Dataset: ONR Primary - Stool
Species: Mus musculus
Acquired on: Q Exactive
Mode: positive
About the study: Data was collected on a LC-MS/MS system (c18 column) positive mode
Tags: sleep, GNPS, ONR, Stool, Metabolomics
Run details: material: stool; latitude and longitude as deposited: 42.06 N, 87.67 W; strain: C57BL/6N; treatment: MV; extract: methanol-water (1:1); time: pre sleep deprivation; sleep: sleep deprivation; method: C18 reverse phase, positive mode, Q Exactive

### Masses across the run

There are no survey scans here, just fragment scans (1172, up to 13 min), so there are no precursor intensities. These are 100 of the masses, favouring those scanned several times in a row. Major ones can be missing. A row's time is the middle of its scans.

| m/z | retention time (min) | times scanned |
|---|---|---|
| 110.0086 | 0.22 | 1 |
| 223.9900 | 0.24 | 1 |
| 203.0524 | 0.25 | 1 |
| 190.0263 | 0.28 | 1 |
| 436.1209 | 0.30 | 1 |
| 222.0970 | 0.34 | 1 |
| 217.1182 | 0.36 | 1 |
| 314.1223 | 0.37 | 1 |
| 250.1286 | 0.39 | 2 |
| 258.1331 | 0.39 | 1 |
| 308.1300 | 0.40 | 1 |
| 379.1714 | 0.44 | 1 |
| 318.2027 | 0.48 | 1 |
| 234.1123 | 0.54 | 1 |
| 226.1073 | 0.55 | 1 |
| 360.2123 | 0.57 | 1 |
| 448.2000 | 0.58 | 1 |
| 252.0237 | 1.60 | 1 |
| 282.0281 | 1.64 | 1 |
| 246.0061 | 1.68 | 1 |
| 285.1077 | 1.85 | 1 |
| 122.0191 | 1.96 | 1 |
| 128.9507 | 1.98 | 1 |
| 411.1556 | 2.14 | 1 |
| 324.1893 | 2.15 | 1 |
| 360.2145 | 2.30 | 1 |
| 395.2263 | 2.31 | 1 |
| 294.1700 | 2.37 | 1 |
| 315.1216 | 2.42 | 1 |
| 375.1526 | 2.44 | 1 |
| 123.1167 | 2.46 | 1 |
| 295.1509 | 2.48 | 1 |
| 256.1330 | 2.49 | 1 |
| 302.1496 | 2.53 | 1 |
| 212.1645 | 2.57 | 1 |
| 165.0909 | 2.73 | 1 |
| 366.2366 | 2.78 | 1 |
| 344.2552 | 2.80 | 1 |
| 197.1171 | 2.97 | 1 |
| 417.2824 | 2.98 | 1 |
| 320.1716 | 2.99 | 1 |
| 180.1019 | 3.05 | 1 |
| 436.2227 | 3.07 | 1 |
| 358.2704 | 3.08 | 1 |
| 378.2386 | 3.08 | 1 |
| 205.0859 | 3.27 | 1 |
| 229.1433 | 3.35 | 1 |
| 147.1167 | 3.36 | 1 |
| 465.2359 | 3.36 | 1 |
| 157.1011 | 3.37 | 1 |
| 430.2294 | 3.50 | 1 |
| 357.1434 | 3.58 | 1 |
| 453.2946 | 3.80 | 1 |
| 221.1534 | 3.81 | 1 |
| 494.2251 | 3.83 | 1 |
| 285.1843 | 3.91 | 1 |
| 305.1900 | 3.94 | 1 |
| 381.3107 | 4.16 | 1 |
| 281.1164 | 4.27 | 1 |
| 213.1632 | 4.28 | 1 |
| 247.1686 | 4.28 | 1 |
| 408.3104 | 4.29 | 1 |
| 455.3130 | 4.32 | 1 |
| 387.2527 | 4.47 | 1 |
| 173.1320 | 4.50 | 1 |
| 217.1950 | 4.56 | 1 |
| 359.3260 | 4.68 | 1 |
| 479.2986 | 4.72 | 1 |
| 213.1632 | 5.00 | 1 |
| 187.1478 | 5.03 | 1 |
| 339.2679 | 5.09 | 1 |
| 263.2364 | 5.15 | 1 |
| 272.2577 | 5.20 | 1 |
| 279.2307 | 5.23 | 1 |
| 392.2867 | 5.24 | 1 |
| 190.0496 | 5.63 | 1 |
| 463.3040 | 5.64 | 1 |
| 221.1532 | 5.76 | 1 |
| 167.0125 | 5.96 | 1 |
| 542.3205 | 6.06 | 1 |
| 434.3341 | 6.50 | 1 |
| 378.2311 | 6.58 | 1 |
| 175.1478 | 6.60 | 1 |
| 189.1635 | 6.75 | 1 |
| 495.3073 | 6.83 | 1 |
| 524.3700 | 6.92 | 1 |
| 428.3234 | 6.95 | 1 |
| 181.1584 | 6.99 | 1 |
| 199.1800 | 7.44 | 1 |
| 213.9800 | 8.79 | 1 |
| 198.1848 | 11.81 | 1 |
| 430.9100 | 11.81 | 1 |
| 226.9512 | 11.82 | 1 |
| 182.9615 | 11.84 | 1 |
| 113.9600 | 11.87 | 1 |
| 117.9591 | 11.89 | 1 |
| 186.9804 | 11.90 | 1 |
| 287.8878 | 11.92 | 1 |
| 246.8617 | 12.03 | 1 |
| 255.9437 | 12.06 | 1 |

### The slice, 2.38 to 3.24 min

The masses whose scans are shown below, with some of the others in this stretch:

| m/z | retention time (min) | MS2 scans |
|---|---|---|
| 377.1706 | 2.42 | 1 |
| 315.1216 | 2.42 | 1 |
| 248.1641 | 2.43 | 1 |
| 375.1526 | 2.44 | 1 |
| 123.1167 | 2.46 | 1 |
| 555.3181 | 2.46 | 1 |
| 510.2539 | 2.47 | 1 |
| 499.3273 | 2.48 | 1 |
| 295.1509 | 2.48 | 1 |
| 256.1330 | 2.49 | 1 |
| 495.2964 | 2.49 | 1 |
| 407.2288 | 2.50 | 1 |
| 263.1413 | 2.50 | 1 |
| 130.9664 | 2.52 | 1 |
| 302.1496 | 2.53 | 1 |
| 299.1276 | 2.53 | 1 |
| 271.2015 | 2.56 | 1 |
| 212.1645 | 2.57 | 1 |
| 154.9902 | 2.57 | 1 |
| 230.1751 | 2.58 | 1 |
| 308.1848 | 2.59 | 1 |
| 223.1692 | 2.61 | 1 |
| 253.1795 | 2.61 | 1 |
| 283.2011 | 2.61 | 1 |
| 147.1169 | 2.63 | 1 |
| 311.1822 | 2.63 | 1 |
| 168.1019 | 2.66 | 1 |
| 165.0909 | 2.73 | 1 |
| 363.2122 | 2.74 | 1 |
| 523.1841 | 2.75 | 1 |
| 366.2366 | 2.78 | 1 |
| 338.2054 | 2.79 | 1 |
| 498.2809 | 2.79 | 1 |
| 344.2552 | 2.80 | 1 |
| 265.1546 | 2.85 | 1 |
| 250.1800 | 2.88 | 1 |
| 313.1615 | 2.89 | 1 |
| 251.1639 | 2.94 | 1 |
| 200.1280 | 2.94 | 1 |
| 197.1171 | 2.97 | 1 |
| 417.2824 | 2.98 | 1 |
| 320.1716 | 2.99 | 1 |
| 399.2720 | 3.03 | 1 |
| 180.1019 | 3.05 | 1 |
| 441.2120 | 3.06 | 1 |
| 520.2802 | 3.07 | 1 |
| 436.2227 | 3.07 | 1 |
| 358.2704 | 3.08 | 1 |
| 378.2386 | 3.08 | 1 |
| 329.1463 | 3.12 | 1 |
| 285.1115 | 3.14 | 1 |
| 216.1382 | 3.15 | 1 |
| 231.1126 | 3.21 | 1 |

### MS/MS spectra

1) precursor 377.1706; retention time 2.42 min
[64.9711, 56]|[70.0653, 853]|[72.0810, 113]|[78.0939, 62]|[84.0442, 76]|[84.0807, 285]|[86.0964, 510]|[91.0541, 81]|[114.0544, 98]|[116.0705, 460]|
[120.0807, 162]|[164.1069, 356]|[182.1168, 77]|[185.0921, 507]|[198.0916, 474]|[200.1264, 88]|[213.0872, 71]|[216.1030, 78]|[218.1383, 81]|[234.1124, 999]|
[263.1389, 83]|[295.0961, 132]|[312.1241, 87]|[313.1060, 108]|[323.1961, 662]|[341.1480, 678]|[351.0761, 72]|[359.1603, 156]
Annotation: C19H25N2O6+; most likely C19H24N2O6 as [M+H]+. No structure assigned. Confidence 0.91.
Annotated peaks:
- 70.0653: C4H8N+
- 72.0810: C4H10N+
- 84.0442: C4H6NO+
- 84.0807: C5H10N+
- 86.0964: C5H12N+
- 91.0541: C7H7+
- 114.0544: C5H8NO2+
- 116.0705: C5H10NO2+
- 120.0807: C8H10N+
- 164.1069: C10H14NO+
- 182.1168: C10H16NO2+
- 185.0921: C8H13N2O3+
- 198.0916: C13H12NO+
- 213.0872: C9H13N2O4+
- 218.1383: C10H20NO4+
- 234.1124: C13H16NO3+
- 263.1389: C14H19N2O3+
- 295.0961: C18H15O4+
- 312.1241: C18H18NO4+
- 313.1060: C18H17O5+
- 341.1480: C19H21N2O4+
- 359.1603: C19H23N2O5+

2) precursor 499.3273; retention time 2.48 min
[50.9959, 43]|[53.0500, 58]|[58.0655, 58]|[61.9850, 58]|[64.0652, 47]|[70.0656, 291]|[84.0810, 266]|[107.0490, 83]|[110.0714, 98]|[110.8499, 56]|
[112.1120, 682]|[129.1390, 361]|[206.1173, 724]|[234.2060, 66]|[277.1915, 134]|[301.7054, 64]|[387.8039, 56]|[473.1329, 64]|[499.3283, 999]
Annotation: Tentatively O=C(CCc1ccccc1O)NCCCNCCCCNCCCNC(=O)CCc1ccccc1O or a related isomer (C28H42N4O4, [M+H]+). Confidence 0.51. Class: Phenols.
Annotated peaks:
- 58.0655: C3H8N+
- 70.0656: C4H8N+
- 84.0810: C5H10N+
- 107.0490: C7H7O+
- 110.0714: C5H8N3+
- 112.1120: C7H14N+
- 129.1390: C7H17N2+
- 206.1173: C12H16NO2+
- 234.2060: C12H28NO3+
- 277.1915: C16H25N2O2+
- 499.3283: C28H43N4O4+ (precursor)
Possible structures for C28H42N4O4 [M+H]+ (probability):
- O=C(CCc1ccccc1O)NCCCNCCCCNCCCNC(=O)CCc1ccccc1O, p=0.17
- NCCCNCCCCN(CCCNC(=O)CCc1ccc(O)cc1)C(=O)CCc1ccc(O)cc1 (in silico), p=0.07
- O=C(CCc1ccc(O)cc1)NCCCNCCCCNCCCNC(=O)CCc1ccc(O)cc1, p=0.04
- something else, p=0.72

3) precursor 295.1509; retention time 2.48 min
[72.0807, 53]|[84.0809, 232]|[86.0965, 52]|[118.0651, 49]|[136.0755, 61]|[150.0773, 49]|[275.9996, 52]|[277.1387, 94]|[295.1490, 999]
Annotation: Small ions: 150.0773 C6H8N5+, 136.0755 C8H10NO+, 118.0651 C8H8N+, 86.0965 C5H12N+, 84.0809 C5H10N+, 72.0807 C4H10N+. Possible markers: 136.0755 (tyrosine immonium), 86.0965 (leucine or isoleucine immonium), 84.0809 (lysine or pipecolate immonium).

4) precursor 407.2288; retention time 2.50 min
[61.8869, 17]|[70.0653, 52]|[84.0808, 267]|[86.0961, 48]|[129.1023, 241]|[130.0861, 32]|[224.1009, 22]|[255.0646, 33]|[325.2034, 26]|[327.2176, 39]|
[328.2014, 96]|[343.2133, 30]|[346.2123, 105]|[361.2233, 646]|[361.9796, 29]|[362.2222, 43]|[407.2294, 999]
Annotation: Tentative composition C20H31N4O5+. This spectrum alone may not be enough to confirm it. Confidence 0.56.
Annotated peaks:
- 70.0653: C4H8N+
- 84.0808: C5H10N+
- 86.0961: C5H12N+
- 129.1023: C6H13N2O+
- 130.0861: C6H12NO2+
- 325.2034: C19H25N4O+
- 328.2014: C19H26N3O2+
- 343.2133: C19H27N4O2+
- 346.2123: C19H28N3O3+
- 361.2233: C19H29N4O3+
- 407.2294: C20H31N4O5+ (precursor)
Possible structures for C20H30N4O5 [M+H]+ (probability):
- Ile-Gln-Phe, CCC(C)C(N)C(=O)NC(CCC(N)=O)C(=O)NC(Cc1ccccc1)C(=O)O, p=0.19
- Leu-Gln-Phe, CC(C)CC(N)C(=O)NC(CCC(N)=O)C(=O)NC(Cc1ccccc1)C(=O)O, p=0.06
- something else, p=0.75

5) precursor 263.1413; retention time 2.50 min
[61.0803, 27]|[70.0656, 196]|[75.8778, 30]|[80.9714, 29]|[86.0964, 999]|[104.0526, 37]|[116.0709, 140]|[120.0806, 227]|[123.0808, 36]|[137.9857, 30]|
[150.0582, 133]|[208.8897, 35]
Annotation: C11H23N2O3S+; most likely C11H22N2O3S as [M+H]+. No structure assigned. Confidence 0.93.
Annotated peaks:
- 70.0656: C4H8N+
- 86.0964: C5H12N+
- 116.0709: C5H10NO2+
- 120.0806: C8H10N+
- 150.0582: C5H12NO2S+
Possible structures for C11H22N2O3S [M+H]+ (probability):
- Leu-met, CSCCC(NC(=O)C(N)CC(C)C)C(=O)O, p=0.17
- H-Ile-Met-OH, CCC(C)C(N)C(=O)NC(CCSC)C(=O)O, p=0.07
- something else, p=0.76

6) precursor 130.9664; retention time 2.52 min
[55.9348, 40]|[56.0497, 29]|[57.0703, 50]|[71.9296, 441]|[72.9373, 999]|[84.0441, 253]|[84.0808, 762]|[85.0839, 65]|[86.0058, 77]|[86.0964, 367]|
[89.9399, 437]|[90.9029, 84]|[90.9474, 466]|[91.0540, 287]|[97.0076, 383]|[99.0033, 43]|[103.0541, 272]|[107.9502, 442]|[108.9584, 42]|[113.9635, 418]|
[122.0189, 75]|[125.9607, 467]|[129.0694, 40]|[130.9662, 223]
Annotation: Likely inorganic or metal-containing ion. Confidence 0.80.

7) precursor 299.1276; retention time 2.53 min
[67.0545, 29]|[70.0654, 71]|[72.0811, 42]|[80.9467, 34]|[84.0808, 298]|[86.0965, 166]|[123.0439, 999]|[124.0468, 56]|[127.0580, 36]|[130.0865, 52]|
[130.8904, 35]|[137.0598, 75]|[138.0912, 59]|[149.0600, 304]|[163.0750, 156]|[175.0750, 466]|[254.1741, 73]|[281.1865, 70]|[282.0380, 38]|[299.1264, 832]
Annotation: Small ions: 138.0912 C8H12NO+, 130.0865 C6H12NO2+, 123.0439 C7H7O2+, 86.0965 C5H12N+, 84.0808 C5H10N+, 70.0654 C4H8N+. Possible markers: 86.0965 (leucine or isoleucine immonium), 84.0808 (lysine or pipecolate immonium).

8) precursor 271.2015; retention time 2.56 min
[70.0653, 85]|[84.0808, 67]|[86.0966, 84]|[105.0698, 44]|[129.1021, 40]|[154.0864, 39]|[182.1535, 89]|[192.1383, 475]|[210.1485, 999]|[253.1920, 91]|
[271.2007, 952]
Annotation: Tentative composition C14H27N2O3+. Confidence 0.50.
Annotated peaks:
- 70.0653: C4H8N+
- 84.0808: C5H10N+
- 86.0966: C5H12N+
- 105.0698: C8H9+
- 182.1535: C11H20NO+
- 192.1383: C12H18NO+
- 210.1485: C12H20NO2+
- 253.1920: C14H25N2O2+
- 271.2007: C14H27N2O3+ (precursor)

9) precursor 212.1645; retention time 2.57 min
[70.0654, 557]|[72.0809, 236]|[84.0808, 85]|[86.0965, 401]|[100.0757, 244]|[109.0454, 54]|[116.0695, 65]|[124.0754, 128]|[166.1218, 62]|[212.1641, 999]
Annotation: Tentative composition C12H22NO2+. Confidence 0.61.
Annotated peaks:
- 70.0654: C4H8N+
- 72.0809: C4H10N+
- 84.0808: C5H10N+
- 86.0965: C5H12N+
- 100.0757: C5H10NO+
- 124.0754: C7H10NO+
- 166.1218: C10H16NO+
- 212.1641: C12H22NO2+ (precursor)

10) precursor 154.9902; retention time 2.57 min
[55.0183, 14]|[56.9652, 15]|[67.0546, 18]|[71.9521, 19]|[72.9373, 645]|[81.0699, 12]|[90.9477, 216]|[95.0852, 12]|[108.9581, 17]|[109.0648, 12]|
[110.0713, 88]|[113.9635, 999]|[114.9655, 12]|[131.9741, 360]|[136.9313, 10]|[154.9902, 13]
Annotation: Likely inorganic or metal-containing ion. Confidence 0.80.

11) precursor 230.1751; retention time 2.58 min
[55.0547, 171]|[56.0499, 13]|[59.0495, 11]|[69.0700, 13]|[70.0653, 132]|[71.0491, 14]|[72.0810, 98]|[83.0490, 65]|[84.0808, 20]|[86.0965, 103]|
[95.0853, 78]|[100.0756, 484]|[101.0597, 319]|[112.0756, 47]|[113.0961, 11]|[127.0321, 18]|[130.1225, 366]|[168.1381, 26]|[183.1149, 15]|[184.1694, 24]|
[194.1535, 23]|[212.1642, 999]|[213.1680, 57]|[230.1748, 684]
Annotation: The ion is C12H24NO3+. Confidence 1.00.
Annotated peaks:
- 55.0547: C4H7+
- 70.0653: C4H8N+
- 72.0810: C4H10N+
- 83.0490: C5H7O+
- 86.0965: C5H12N+
- 95.0853: C7H11+
- 100.0756: C5H10NO+
- 101.0597: C5H9O2+
- 112.0756: C6H10NO+
- 130.1225: C7H16NO+
- 212.1642: C12H22NO2+
- 230.1748: C12H24NO3+ (precursor)

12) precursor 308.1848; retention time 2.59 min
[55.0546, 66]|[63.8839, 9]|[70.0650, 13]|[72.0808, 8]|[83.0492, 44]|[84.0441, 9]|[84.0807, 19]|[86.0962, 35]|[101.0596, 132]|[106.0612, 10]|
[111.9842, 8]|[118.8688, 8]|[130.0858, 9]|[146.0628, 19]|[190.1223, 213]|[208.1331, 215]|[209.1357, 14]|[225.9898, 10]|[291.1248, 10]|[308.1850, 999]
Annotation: Tentative composition C17H26NO4+. Confidence 0.77.
Annotated peaks:
- 55.0546: C4H7+
- 70.0650: C4H8N+
- 83.0492: C5H7O+
- 84.0441: C4H6NO+
- 84.0807: C5H10N+
- 86.0962: C5H12N+
- 101.0596: C5H9O2+
- 130.0858: C6H12NO2+
- 190.1223: C12H16NO+
- 208.1331: C12H18NO2+
- 308.1850: C17H26NO4+ (precursor)

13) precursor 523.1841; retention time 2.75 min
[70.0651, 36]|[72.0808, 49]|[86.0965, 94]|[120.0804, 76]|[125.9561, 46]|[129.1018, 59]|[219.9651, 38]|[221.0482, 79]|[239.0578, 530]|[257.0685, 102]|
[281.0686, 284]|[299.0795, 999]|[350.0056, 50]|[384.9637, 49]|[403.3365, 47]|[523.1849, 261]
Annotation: Small ions: 120.0804 C8H10N+, 86.0965 C5H12N+.

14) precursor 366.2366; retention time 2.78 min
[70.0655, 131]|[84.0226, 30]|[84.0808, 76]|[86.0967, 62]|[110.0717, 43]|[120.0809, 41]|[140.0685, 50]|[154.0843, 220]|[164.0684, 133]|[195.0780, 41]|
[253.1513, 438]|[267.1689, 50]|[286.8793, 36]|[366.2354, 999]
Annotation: C17H33N3NaO4+; most likely C17H33N3O4 as [M+Na]+. No structure assigned. Confidence 0.93.
Annotated peaks:
- 70.0655: C4H8N+
- 84.0808: C5H10N+
- 86.0967: C5H12N+
- 110.0717: C5H8N3+
- 120.0809: C8H10N+
- 140.0685: C5H11NNaO2+
- 154.0843: C6H13NNaO2+
- 164.0684: C7H11NNaO2+
- 253.1513: C11H22N2NaO3+
- 366.2354: C17H33N3NaO4+ (precursor)

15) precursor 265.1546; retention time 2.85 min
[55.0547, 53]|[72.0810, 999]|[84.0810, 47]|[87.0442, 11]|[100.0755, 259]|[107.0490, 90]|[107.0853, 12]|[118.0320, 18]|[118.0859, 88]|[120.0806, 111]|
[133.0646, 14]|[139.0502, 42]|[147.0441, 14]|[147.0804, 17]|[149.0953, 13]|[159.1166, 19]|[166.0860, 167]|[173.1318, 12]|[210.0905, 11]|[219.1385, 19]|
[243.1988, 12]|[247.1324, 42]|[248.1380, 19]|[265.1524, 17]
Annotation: C14H21N2O3+; most likely C14H20N2O3 as [M+H]+. No structure assigned. Confidence 0.98.
Annotated peaks:
- 55.0547: C4H7+
- 72.0810: C4H10N+
- 84.0810: C5H10N+
- 100.0755: C5H10NO+
- 107.0490: C7H7O+
- 118.0859: C5H12NO2+
- 120.0806: C8H10N+
- 139.0502: C6H7N2O2+
- 166.0860: C9H12NO2+
- 265.1524: C14H21N2O3+ (precursor)
Possible structures for C14H20N2O3 [M+H]+ (probability):
- Valylphenylalanine, CC(C)C(N)C(=O)NC(Cc1ccccc1)C(=O)O, p=0.39
- something else, p=0.61

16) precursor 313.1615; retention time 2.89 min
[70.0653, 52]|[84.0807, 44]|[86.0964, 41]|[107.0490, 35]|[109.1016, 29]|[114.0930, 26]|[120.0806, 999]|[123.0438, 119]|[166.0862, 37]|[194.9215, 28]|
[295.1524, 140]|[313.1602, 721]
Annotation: Level 4: C12H20N6O4 | [M+H]+.
Annotated peaks:
- 70.0653: C4H8N+
- 84.0807: C5H10N+
- 86.0964: C5H12N+
- 120.0806: C8H10N+
- 123.0438: C7H7O2+
- 295.1524: C12H19N6O3+
- 313.1602: C12H21N6O4+ (precursor)

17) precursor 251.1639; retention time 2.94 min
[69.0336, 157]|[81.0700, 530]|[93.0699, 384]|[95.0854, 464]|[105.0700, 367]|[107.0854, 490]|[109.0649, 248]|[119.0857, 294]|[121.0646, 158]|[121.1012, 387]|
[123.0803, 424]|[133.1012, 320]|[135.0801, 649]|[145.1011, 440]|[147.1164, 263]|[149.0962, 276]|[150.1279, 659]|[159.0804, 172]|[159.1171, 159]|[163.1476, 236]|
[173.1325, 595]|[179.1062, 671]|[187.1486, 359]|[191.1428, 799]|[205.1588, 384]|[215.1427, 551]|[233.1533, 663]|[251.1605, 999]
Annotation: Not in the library, but it fragments like 7alpha-Hydroxydehydrocostus lactone (C=C1CCC2(O)C(=C)C(=O)OC2C2C(=C)CCC12) offset by +4.0313 = +H4. So [M+H]+ of C15H22O3. The formula is firmer than the structure.
Annotated peaks:
- 69.0336: C4H5O+
- 81.0700: C6H9+
- 93.0699: C7H9+
- 95.0854: C7H11+
- 105.0700: C8H9+
- 107.0854: C8H11+
- 109.0649: C7H9O+
- 119.0857: C9H11+
- 121.0646: C8H9O+
- 121.1012: C9H13+
- 123.0803: C8H11O+
- 133.1012: C10H13+
- 135.0801: C9H11O+
- 145.1011: C11H13+
- 147.1164: C11H15+
- 149.0962: C10H13O+
- 159.1171: C12H15+
- 163.1476: C12H19+
- 173.1325: C13H17+
- 187.1486: C14H19+
- 191.1428: C13H19O+
- 205.1588: C14H21O+
- 215.1427: C15H19O+
- 233.1533: C15H21O2+

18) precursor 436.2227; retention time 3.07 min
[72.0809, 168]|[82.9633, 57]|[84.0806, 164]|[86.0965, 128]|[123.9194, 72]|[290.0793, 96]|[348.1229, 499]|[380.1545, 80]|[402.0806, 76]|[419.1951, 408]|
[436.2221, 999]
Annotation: C25H30N3O4+; most likely C25H29N3O4 as [M+H]+. No structure assigned. Confidence 0.93.
Annotated peaks:
- 72.0809: C4H10N+
- 84.0806: C5H10N+
- 86.0965: C5H12N+
- 348.1229: C21H18NO4+
- 419.1951: C25H27N2O4+
- 436.2221: C25H30N3O4+ (precursor)
Possible structures for C25H29N3O4 [M+H]+ (probability):
- Cadabicine, O=C1C=Cc2ccc(O)c(c2)Oc2ccc(cc2)C=CC(=O)NCCCNCCCCN1, p=0.22
- O=C1C=Cc2ccc(cc2)Oc2cc(ccc2O)C=CC(=O)NCCCNCCCCN1 (in silico), p=0.06
- something else, p=0.72

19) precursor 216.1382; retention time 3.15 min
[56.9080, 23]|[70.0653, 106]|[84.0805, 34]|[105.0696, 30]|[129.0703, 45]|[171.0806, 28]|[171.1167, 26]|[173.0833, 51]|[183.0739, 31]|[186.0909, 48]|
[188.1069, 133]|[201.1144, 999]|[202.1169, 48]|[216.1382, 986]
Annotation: C14H18NO+; most likely C14H17NO as [M+H]+. No structure assigned. Confidence 0.87.
Annotated peaks:
- 70.0653: C4H8N+
- 129.0703: C10H9+
- 186.0909: C12H12NO+
- 188.1069: C12H14NO+
- 201.1144: C13H15NO+•
- 216.1382: C14H18NO+ (precursor)
Possible structures for C14H17NO [M+H]+ (probability):
- 6-methoxy-4a-methyl-1,2,3,4-tetrahydrocarbazole, COc1ccc2c(c1)C1(C)CCCCC1=N2, p=0.06
- 7-methoxy-9-methyl-1,2,3,4-tetrahydrocarbazole, COc1ccc2c3c(n(C)c2c1)CCCC3, p=0.05
- 8-methoxy-5-methyl-2,3,4,9-tetrahydro-1H-carbazole, COc1ccc(C)c2c3c([nH]c12)CCCC3, p=0.05
- COc1cc2c3c(c1)c(C)c(C)n3CCC2, p=0.04
- 8-methoxy-9-methyl-1,2,3,4-tetrahydrocarbazole, COc1cccc2c3c(n(C)c12)CCCC3, p=0.04
- something else, p=0.76

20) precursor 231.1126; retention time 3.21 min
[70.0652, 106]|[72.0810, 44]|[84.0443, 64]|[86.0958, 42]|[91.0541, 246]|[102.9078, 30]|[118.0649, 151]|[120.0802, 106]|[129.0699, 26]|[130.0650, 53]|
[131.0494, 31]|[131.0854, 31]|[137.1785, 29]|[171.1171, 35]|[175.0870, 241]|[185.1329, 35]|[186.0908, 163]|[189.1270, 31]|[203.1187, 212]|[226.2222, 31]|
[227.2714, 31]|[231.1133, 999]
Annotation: The ion is C13H15N2O2+. Confidence 0.99. Class: Carboxylic acids and derivatives.
Annotated peaks:
- 70.0652: C4H8N+
- 72.0810: C4H10N+
- 84.0443: C4H6NO+
- 91.0541: C7H7+
- 118.0649: C8H8N+
- 120.0802: C8H10N+
- 129.0699: C10H9+
- 130.0650: C9H8N+
- 131.0494: C9H7O+
- 131.0854: C10H11+
- 175.0870: C10H11N2O+
- 186.0908: C12H12NO+
- 231.1133: C13H15N2O2+ (precursor)
Possible structures (probability):
- O=C1NC2CCC(=O)N2C1Cc1ccccc1 as [M+H]+, p=0.06
- 3-benzyl-6-(2-hydroxyethyl)piperazine-2,5-dione, O=C1NC(Cc2ccccc2)C(=O)NC1CCO as [M+H-H2O]+, p=0.04
- something else, p=0.90

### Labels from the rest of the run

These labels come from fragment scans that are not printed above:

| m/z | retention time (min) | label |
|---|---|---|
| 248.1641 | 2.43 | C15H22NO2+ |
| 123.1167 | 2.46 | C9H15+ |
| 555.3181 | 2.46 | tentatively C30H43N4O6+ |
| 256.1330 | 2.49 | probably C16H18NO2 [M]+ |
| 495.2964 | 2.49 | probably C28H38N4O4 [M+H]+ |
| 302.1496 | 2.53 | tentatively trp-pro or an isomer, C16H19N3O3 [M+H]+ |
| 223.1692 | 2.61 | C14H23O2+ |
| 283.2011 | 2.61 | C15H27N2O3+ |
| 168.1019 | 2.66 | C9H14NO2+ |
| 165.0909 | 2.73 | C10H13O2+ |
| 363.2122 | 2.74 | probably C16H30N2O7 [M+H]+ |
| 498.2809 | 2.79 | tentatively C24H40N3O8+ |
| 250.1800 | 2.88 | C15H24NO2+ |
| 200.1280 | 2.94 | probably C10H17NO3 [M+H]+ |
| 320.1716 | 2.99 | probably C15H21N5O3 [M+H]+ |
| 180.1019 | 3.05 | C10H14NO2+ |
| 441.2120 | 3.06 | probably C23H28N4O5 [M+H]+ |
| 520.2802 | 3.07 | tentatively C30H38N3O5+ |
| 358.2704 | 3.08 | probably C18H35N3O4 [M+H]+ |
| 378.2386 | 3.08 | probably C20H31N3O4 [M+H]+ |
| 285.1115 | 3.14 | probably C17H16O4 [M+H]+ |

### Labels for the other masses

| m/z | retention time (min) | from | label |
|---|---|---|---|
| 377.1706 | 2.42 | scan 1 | probably C19H24N2O6 [M+H]+ |
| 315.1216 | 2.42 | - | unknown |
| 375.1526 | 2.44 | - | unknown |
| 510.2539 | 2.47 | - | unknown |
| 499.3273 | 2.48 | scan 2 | tentatively O=C(CCc1ccccc1O)NCCCNCCCCNCCCNC(=O)CCc1ccccc1O or an isomer, C28H42N4O4 [M+H]+ |
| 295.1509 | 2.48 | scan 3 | unknown |
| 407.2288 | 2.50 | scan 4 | tentatively C20H31N4O5+ |
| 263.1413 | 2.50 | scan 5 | probably C11H22N2O3S [M+H]+ |
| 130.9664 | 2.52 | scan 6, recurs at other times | probably an inorganic or metal-containing ion (perhaps background, or a peak's tail) |
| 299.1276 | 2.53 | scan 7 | unknown |
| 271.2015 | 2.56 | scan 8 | tentatively C14H27N2O3+ |
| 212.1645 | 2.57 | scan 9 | tentatively C12H22NO2+ |
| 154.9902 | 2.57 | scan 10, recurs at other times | probably an inorganic or metal-containing ion (perhaps background, or a peak's tail) |
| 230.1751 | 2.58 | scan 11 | C12H24NO3+ |
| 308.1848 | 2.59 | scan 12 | tentatively C17H26NO4+ |
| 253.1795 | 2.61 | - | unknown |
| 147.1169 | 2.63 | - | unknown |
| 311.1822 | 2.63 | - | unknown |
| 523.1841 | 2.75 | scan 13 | unknown |
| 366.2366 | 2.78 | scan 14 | probably C17H33N3O4 [M+Na]+ |
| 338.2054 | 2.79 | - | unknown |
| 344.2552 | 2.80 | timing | probably [M+H]+ of the molecule that gives 366.2366 (C17H33N3O4) |
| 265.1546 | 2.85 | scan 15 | probably C14H20N2O3 [M+H]+ |
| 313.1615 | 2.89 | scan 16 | probably C12H20N6O4 [M+H]+ |
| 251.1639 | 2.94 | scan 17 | probably C15H22O3 [M+H]+ |
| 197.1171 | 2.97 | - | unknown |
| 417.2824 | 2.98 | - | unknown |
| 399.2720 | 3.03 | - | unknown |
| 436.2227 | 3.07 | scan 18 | probably C25H29N3O4 [M+H]+ |
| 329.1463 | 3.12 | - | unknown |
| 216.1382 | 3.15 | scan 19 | probably C14H17NO [M+H]+ |
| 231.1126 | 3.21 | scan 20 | C13H15N2O2+ |

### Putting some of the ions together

- At 2.78 min, 2 masses probably come from one molecule, C17H33N3O4: 366.2366 [M+Na]+ and 344.2552 [M+H]+.